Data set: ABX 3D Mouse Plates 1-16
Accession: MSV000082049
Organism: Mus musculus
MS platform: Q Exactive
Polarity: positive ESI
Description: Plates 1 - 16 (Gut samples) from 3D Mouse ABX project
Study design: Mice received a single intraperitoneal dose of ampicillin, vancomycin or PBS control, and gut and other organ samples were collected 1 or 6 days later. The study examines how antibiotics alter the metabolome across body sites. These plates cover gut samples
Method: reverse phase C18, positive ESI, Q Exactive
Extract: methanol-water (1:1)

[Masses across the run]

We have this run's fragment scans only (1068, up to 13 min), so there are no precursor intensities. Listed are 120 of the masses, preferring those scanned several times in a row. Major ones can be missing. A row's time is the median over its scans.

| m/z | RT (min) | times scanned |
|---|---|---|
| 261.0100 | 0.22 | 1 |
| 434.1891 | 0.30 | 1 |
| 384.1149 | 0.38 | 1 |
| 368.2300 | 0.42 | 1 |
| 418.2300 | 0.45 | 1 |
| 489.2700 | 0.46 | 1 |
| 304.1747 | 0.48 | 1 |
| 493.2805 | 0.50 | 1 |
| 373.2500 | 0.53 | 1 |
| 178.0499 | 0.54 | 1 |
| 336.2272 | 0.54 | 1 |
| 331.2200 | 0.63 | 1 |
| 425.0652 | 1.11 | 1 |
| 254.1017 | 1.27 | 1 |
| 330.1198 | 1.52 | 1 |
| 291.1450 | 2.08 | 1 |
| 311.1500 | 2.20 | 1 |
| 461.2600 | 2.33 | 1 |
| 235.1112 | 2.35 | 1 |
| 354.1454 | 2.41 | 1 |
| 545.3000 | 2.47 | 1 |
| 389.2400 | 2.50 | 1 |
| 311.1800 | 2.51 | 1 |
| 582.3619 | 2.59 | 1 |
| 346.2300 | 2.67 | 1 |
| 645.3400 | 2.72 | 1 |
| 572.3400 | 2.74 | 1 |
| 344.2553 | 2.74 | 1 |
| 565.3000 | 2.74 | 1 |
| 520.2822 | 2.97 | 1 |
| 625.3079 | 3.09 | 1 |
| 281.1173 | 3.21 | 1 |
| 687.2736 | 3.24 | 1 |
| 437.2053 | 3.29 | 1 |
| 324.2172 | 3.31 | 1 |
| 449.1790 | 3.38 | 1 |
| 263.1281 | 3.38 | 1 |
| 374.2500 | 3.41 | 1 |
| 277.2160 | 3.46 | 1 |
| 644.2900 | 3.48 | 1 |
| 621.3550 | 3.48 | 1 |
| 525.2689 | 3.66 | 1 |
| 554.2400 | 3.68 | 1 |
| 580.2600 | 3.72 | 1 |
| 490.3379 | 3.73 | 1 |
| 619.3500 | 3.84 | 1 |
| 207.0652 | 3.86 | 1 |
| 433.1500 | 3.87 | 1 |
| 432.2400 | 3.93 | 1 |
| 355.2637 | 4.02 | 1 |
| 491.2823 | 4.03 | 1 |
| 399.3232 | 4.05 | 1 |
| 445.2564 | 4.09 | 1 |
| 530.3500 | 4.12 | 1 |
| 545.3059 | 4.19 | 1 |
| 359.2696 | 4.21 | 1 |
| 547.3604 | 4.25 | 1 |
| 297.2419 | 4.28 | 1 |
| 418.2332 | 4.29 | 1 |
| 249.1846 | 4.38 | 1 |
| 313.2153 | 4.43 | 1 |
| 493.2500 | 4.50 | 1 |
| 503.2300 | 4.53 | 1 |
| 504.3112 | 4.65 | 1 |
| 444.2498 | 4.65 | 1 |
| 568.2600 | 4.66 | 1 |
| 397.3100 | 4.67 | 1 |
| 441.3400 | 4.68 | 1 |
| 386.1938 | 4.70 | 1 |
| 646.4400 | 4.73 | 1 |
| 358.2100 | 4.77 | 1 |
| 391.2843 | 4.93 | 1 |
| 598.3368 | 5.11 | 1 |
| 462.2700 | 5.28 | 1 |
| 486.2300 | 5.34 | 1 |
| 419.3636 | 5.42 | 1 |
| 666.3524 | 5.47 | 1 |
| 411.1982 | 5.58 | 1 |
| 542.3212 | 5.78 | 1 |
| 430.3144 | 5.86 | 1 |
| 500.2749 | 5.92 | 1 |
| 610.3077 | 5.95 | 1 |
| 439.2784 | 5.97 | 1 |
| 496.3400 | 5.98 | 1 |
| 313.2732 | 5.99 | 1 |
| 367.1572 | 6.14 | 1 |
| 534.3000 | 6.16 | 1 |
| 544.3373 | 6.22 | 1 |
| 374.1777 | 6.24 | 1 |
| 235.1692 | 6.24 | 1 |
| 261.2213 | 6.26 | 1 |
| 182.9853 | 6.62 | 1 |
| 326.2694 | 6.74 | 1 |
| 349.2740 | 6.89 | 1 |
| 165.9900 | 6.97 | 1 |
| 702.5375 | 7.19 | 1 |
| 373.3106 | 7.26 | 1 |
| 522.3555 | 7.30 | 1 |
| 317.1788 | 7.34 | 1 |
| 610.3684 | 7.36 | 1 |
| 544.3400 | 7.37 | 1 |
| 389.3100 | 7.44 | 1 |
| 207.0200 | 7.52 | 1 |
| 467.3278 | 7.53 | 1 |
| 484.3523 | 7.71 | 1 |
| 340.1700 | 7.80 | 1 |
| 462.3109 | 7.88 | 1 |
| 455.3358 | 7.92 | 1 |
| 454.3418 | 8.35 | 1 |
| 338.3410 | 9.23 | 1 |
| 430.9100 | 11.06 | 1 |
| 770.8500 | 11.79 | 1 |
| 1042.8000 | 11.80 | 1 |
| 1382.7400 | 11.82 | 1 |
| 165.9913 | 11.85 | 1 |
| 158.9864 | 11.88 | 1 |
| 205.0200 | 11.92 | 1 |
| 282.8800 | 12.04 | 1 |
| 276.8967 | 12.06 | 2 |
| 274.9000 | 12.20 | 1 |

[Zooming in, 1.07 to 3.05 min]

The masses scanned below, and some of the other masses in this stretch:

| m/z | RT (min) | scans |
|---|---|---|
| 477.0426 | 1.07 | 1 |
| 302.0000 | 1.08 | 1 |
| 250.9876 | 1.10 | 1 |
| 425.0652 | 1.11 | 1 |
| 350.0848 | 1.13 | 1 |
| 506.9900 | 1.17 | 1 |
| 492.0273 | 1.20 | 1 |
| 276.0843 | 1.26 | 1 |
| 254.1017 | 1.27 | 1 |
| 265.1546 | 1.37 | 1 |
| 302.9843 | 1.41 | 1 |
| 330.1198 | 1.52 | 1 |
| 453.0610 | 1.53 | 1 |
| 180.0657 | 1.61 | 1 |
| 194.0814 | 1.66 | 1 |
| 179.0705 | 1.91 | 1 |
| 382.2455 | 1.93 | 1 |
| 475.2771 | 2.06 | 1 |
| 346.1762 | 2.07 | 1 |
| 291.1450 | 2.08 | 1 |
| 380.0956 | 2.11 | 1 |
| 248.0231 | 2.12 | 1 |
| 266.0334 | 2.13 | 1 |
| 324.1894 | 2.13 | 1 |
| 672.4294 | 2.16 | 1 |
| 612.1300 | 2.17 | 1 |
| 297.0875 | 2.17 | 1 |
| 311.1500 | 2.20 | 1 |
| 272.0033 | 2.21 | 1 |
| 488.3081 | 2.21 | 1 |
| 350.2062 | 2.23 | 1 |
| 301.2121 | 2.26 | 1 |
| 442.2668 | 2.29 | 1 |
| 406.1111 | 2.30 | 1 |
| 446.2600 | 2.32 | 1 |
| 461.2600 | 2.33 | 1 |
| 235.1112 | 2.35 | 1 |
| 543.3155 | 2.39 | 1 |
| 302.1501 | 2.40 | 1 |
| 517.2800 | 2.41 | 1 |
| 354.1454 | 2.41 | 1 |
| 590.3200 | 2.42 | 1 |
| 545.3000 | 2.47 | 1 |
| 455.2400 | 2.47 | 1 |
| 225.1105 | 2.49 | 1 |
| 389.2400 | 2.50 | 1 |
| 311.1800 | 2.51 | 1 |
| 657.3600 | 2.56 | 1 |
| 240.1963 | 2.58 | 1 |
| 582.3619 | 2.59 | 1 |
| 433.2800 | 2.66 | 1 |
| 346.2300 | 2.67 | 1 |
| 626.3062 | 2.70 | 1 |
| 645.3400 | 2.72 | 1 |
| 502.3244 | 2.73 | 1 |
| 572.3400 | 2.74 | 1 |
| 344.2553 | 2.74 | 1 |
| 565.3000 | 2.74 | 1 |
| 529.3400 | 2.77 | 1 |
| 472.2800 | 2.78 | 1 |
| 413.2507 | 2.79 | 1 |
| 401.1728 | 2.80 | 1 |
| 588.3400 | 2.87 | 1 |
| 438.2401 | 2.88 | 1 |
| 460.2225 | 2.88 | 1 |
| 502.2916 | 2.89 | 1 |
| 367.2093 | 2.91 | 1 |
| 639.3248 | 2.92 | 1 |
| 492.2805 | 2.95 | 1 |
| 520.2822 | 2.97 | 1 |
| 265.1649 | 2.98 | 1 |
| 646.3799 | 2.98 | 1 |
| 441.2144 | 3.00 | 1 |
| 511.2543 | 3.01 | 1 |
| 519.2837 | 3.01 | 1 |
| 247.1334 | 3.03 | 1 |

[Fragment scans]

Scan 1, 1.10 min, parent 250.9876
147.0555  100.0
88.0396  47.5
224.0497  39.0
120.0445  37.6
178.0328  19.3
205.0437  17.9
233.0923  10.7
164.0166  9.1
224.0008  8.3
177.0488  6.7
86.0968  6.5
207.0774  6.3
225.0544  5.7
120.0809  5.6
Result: Not annotated.

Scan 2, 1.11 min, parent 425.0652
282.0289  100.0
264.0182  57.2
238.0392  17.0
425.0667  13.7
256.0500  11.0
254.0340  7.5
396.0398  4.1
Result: Formula candidates: C17H17N2O9S+ 0.70. If right, neutral C17H16N2O9S, [M+H]+. If C17H17N2O9S+: fragment formulas: 282.0289 C8H12NO8S+, 264.0182 C8H10NO7S+, 254.0340 C7H12NO7S+, 238.0392 C7H12NO6S+.

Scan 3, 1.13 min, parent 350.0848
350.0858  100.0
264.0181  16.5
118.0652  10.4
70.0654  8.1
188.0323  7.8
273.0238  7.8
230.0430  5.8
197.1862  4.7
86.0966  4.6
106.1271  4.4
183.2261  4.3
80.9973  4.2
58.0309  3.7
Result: Neutral losses: C6H10O5 to 188.0323. Fragments with one fitting formula: 118.0652 C8H8N+, 86.0966 C5H12N+, 70.0654 C4H8N+. Commonly read as 86.0966 (leucine or isoleucine immonium), 70.0654 (proline immonium), though other structures fit.

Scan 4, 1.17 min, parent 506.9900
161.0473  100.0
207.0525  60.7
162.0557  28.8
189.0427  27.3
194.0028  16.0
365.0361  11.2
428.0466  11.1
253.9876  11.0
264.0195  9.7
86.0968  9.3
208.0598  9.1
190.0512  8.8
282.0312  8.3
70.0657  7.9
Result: Fragments with one fitting formula: 86.0968 C5H12N+, 70.0657 C4H8N+.

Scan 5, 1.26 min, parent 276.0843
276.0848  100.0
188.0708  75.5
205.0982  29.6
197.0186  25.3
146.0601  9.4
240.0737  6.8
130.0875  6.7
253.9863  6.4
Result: Likely formula C12H15NO5 ([M+Na]+, ion C12H15NNaO5+). Likely class: Carboxylic acids and derivatives. Another ion of the same compound would help confirm this.

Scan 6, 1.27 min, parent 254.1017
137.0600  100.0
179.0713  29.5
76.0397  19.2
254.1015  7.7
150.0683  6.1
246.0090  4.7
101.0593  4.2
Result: Comes out with scan 5, and together they fit one molecule, C12H15NO5, as [M+Na]+ there and [M+H]+ here. That would make the ion C12H16NO5+.
Possible structures for C12H15NO5 [M+H]+ (probability):
- 2-[3-(4-hydroxy-3-methoxyphenyl)propanoylamino]acetic acid, COc1cc(CCC(=O)NCC(=O)O)ccc1O (in silico) 0.15
- not listed 0.85

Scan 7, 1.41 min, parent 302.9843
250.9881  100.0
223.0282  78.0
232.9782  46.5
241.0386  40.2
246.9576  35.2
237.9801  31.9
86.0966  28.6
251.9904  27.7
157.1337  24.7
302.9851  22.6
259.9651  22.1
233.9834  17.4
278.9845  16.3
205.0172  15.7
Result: Neutral losses: SO3 to 223.0282. Fragments with one fitting formula: 86.0966 C5H12N+. Commonly read as 86.0966 (leucine or isoleucine immonium), though other structures fit.

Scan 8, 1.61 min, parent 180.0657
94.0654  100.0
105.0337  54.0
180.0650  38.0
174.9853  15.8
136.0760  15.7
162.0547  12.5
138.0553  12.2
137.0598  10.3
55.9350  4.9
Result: Likely formula C9H9NO3 ([M+H]+, ion C9H10NO3+). Likely class: Benzene and substituted derivatives.
Possible structures for C9H9NO3 [M+H]+ (probability):
- 4-Acetamidobenzoic acid, CC(=O)Nc1ccc(C(=O)O)cc1 0.38
- Hippuric acid, O=C(O)CNC(=O)c1ccccc1 0.05
- not listed 0.57

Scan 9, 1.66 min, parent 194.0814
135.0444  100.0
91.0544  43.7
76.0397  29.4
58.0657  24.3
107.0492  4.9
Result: Peaks explained: 135.0444 C8H7O2+, 91.0544 C7H7+. [M+H]+ of C10H11NO3, probably Phenylacetylglycine, O=C(O)CNC(=O)Cc1ccccc1. Likely class: Carboxylic acids and derivatives.
Possible structures for C10H11NO3 [M+H]+ (probability):
- Phenylacetylglycine, O=C(O)CNC(=O)Cc1ccccc1 0.89
- not listed 0.11

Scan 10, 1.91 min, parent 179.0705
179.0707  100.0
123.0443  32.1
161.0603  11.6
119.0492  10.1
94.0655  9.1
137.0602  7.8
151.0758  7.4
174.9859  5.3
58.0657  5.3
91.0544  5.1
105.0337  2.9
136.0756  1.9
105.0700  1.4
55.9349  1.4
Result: Likely formula C10H10O3 ([M+H]+, ion C10H11O3+).
Possible structures for C10H10O3 [M+H]+ (probability):
- 5,6-dihydroxy-2-methyl-2,3-dihydroinden-1-one, CC1Cc2cc(O)c(O)cc2C1=O 0.17
- 3-(3,4-dihydroxyphenyl)-2-methylprop-2-enal, CC(C=O)=Cc1ccc(O)c(O)c1 0.04
- 6,7-dihydroxy-3,4-dihydro-2H-naphthalen-1-one, O=C1CCCc2cc(O)c(O)cc21 0.03
- not listed 0.76

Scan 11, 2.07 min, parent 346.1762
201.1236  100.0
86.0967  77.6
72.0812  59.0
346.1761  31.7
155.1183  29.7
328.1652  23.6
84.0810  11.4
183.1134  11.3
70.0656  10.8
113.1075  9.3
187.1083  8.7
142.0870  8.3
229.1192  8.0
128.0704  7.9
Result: Assigned ions: 201.1236 C9H17N2O3+, 86.0967 C5H12N+. Best ion formula, uncertain: C18H24N3O4+.
Possible structures for C18H23N3O4 [M+H]+ (probability):
- CC(=O)NC(CCCCNCC(=O)c1c[nH]c2ccccc12)C(=O)O (in silico) 0.16
- not listed 0.84

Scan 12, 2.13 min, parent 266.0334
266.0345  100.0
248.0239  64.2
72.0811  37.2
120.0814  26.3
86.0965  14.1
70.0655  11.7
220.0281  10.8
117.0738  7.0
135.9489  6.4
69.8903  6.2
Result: Neutral losses: H2O to 248.0239, CH2O2 to 220.0281. Formula candidates: C8H12NO7S+ 0.76. If right, neutral C8H11NO7S, [M+H]+. If C8H12NO7S+: assigned ions: 248.0239 C8H10NO6S+, 72.0811 C4H10N+.

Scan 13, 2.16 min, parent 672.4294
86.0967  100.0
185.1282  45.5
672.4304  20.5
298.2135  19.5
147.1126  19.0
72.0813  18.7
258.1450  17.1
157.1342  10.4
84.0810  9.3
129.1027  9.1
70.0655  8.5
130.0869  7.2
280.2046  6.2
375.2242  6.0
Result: Peaks explained: 185.1282 C9H17N2O2+, 86.0967 C5H12N+. Likely formula C31H57N7O9 ([M+H]+, ion C31H58N7O9+). Likely class: Carboxylic acids and derivatives.

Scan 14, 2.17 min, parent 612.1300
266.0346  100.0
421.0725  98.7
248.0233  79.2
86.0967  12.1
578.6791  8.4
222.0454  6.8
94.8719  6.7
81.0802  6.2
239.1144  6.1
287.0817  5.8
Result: Fragments with one fitting formula: 86.0967 C5H12N+. Formula candidates: C20H32NNaO17P+ 0.30.

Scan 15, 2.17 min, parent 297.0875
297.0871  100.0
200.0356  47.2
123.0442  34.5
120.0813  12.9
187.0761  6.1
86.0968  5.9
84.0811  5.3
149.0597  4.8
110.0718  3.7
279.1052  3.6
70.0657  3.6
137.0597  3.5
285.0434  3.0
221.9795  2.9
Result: Formula candidates: C16H13N2O4+ 0.72. If right, neutral C16H12N2O4, [M+H]+. If C16H13N2O4+: assigned product ions: 200.0356 C11H6NO3+, 187.0761 C12H11O2+, 149.0597 C9H9O2+, 123.0442 C7H7O2+.

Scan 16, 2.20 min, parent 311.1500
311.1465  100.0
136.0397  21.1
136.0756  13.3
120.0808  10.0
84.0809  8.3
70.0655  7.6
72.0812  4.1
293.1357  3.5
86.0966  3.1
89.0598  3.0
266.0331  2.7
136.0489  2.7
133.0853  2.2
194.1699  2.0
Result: Fragments with one fitting formula: 120.0808 C8H10N+, 86.0966 C5H12N+, 84.0809 C5H10N+, 72.0812 C4H10N+, 70.0655 C4H8N+. Commonly read as 120.0808 (phenylalanine immonium), 84.0809 (lysine or pipecolate immonium), 70.0655 (proline immonium), though other structures fit.

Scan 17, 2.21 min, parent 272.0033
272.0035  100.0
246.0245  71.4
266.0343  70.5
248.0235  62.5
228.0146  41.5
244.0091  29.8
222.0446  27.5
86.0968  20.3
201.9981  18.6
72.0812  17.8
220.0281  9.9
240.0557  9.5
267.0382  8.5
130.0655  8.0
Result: Neutral losses: CO to 244.0091, CO2 to 228.0146.

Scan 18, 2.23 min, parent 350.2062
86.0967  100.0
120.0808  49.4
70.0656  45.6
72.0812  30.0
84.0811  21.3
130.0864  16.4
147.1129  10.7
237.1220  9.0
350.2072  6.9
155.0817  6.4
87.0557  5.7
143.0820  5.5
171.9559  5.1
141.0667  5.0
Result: Fragment formulas: 120.0808 C8H10N+, 86.0967 C5H12N+. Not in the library, but it fragments like H-Leu-Phe-OH (CC(C)CC(N)C(=O)NC(Cc1ccccc1)C(=O)O) offset by +71.0371 = +C3H5NO. Formula C18H27N3O4, [M+H]+. The formula is firmer than the structure.

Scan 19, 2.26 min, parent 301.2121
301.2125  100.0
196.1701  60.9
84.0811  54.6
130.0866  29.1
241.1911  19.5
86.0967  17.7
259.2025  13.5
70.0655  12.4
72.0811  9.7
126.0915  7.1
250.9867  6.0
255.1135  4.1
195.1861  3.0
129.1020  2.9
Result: Fragments: 259.2025 C13H27N2O3+, 241.1911 C13H25N2O2+, 196.1701 C12H22NO+, 130.0866 C6H12NO2+, 86.0967 C5H12N+, 84.0811 C5H10N+. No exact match. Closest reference: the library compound, CCCNCCCCC(NC(C)=O)C(=O)O ([M+H]+ 231.1703), shifted by +70.0419 (+C4H6O). That gives C15H28N2O4 ([M+H]+). The link is tentative.

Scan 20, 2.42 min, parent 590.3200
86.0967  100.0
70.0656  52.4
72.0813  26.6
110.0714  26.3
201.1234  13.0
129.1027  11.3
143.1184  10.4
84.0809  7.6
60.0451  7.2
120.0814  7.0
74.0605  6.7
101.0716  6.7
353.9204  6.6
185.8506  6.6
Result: Fragments with one fitting formula: 129.1027 C6H13N2O+, 110.0714 C5H8N3+, 86.0967 C5H12N+, 72.0813 C4H10N+, 70.0656 C4H8N+. Commonly read as 110.0714 (histidine immonium), 86.0967 (leucine or isoleucine immonium), 70.0656 (proline immonium), though other structures fit.

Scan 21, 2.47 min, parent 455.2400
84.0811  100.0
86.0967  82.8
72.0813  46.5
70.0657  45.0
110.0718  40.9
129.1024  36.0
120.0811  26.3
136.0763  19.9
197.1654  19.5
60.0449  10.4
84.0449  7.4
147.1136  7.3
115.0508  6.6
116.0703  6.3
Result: Ion formula C23H31N6O4+; adduct and structure open. Likely class: Polypeptides. This scan alone may not settle the call.

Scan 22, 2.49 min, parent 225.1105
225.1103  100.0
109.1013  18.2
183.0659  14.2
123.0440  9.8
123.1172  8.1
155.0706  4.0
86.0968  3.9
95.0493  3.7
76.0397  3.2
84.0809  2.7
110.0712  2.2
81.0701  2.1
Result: Fragments with one fitting formula: 155.0706 C8H11O3+, 123.1172 C9H15+, 109.1013 C8H13+, 95.0493 C6H7O+, 86.0968 C5H12N+. Commonly read as 86.0968 (leucine or isoleucine immonium), though other structures fit.

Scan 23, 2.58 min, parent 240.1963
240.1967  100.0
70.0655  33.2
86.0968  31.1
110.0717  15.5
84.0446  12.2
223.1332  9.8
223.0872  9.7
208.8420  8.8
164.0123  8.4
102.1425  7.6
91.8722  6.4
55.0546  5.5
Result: Fragment formulas: 86.0968 C5H12N+, 84.0446 C4H6NO+, 70.0655 C4H8N+, 55.0546 C4H7+. Best ion formula, uncertain: C14H26NO2+.

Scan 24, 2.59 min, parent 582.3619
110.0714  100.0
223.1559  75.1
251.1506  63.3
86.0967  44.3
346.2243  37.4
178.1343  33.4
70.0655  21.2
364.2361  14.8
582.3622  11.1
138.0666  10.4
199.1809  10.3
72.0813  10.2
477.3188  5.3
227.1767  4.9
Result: Peaks explained: 223.1559 C11H19N4O+, 178.1343 C10H16N3+, 110.0714 C5H8N3+, 86.0967 C5H12N+. Likely formula C27H47N7O7 ([M+H]+, ion C27H48N7O7+).

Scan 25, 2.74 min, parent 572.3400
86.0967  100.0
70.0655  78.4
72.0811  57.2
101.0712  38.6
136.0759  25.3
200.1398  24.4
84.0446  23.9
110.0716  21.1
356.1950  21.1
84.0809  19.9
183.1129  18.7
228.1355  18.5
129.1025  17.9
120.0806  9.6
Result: Peaks explained: 86.0967 C5H12N+, 70.0655 C4H8N+. Likely formula C25H45N7O8 ([M+H]+, ion C25H46N7O8+).

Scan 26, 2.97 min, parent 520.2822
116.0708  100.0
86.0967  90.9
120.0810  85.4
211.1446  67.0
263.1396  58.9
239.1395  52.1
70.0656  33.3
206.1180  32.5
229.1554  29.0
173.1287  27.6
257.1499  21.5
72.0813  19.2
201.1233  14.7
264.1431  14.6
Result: Fragments with one fitting formula: 120.0810 C8H10N+, 116.0708 C5H10NO2+, 86.0967 C5H12N+, 72.0813 C4H10N+, 70.0656 C4H8N+. Commonly read as 120.0810 (phenylalanine immonium), 86.0967 (leucine or isoleucine immonium), 70.0656 (proline immonium), though other structures fit.

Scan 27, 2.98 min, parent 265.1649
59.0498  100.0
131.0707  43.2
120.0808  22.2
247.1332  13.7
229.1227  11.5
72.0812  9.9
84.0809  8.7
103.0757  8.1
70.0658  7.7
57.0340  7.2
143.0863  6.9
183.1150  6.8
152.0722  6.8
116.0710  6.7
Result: Fragments with one fitting formula: 131.0707 C6H11O3+, 120.0808 C8H10N+, 84.0809 C5H10N+, 72.0812 C4H10N+, 59.0498 C3H7O+. Commonly read as 120.0808 (phenylalanine immonium), though other structures fit. Formula candidates: C12H25O6+ 0.34.

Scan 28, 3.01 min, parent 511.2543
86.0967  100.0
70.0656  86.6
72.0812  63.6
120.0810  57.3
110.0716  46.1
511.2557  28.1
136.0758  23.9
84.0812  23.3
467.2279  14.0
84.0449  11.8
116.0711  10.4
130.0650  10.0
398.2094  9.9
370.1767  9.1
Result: Fragments with one fitting formula: 120.0810 C8H10N+, 110.0716 C5H8N3+, 86.0967 C5H12N+, 72.0812 C4H10N+, 70.0656 C4H8N+. Commonly read as 120.0810 (phenylalanine immonium), 110.0716 (histidine immonium), 86.0967 (leucine or isoleucine immonium), though other structures fit.

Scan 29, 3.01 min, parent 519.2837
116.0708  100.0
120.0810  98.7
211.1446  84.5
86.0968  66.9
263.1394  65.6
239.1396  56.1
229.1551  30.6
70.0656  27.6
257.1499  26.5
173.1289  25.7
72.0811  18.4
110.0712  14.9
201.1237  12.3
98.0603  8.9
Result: Fragment formulas: 211.1446 C11H19N2O2+, 120.0810 C8H10N+, 116.0708 C5H10NO2+, 86.0968 C5H12N+. Likely formula C26H38N4O7 ([M+H]+, ion C26H39N4O7+). Likely class: Carboxylic acids and derivatives.

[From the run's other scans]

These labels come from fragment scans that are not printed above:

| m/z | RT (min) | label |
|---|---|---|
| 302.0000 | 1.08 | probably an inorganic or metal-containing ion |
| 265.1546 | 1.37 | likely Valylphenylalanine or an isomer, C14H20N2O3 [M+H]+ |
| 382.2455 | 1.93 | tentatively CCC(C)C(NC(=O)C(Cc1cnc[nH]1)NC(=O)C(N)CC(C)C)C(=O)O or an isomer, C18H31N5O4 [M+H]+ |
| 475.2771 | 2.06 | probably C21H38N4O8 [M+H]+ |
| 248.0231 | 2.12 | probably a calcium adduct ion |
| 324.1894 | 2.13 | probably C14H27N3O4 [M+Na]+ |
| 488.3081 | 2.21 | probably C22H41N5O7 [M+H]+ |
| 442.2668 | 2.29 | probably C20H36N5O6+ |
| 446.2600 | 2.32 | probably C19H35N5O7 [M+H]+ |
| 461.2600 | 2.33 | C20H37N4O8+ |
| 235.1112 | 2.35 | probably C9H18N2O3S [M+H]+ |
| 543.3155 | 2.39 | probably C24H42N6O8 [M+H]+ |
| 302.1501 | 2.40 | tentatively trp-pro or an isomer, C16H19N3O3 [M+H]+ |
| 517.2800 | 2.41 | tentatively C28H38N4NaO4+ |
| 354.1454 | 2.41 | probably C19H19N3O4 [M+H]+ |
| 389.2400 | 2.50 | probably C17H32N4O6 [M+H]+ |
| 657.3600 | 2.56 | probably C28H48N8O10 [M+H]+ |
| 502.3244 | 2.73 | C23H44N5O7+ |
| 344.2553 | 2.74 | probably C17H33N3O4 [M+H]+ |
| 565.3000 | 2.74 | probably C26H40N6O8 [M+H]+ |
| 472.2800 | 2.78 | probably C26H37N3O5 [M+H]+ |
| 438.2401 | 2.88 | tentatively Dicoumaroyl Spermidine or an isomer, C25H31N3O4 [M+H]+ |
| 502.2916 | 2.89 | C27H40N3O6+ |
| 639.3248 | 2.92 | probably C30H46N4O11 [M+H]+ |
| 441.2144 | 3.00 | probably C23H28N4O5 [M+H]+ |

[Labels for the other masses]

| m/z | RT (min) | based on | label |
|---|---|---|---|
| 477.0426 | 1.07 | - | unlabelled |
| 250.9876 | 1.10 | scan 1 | unlabelled |
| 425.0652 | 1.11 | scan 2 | unlabelled |
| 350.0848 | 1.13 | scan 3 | unlabelled |
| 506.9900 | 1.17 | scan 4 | unlabelled |
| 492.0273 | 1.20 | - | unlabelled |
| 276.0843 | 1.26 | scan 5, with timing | probably [M+Na]+ of the molecule that gives 254.1017 (C12H15NO5) |
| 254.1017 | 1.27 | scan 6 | probably C12H15NO5 [M+H]+ |
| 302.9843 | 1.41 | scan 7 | unlabelled |
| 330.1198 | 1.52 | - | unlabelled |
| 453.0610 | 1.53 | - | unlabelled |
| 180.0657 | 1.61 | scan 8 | probably C9H9NO3 [M+H]+ |
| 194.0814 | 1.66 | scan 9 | likely Phenylacetylglycine, C10H11NO3 [M+H]+ |
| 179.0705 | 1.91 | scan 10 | probably C10H10O3 [M+H]+ |
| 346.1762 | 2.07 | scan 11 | tentatively C18H24N3O4+ |
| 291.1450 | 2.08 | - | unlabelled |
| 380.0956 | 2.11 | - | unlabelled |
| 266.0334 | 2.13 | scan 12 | unlabelled |
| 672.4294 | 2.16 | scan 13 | probably C31H57N7O9 [M+H]+ |
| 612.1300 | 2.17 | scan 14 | unlabelled |
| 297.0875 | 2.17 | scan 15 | unlabelled |
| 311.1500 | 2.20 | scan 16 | unlabelled |
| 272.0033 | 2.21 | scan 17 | unlabelled |
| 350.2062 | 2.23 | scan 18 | probably C18H27N3O4 [M+H]+ |
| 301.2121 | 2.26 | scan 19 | probably C15H28N2O4 [M+H]+ |
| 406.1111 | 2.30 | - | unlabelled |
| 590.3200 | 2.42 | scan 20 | unlabelled |
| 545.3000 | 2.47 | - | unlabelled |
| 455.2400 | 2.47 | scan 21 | probably C23H31N6O4+ |
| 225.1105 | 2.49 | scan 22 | unlabelled |
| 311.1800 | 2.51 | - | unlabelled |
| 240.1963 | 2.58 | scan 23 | tentatively C14H26NO2+ |
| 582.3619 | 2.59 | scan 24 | probably C27H47N7O7 [M+H]+ |
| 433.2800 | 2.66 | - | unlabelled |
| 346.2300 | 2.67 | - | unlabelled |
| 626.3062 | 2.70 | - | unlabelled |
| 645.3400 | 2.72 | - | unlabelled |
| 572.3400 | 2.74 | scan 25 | probably C25H45N7O8 [M+H]+ |
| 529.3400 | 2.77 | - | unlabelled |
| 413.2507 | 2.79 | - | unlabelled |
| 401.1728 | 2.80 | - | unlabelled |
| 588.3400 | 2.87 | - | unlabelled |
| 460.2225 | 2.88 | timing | probably [M+Na]+ of the molecule that gives 438.2401 (tentatively Dicoumaroyl Spermidine or an isomer) |
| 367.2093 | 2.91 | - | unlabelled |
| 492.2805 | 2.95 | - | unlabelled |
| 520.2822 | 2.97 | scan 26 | unlabelled |
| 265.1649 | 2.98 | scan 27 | unlabelled |
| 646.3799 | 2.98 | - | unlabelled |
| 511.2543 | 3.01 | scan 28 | unlabelled |
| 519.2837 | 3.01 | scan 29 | probably C26H38N4O7 [M+H]+ |
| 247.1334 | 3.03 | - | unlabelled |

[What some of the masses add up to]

- At 1.27 min, 2 masses probably come from one molecule, C12H15NO5: 254.1017 [M+H]+ and 276.0843 [M+Na]+.
- At 2.88 min, 2 masses probably come from one molecule, tentatively Dicoumaroyl Spermidine or an isomer (C25H31N3O4): 438.2401 [M+H]+ and 460.2225 [M+Na]+.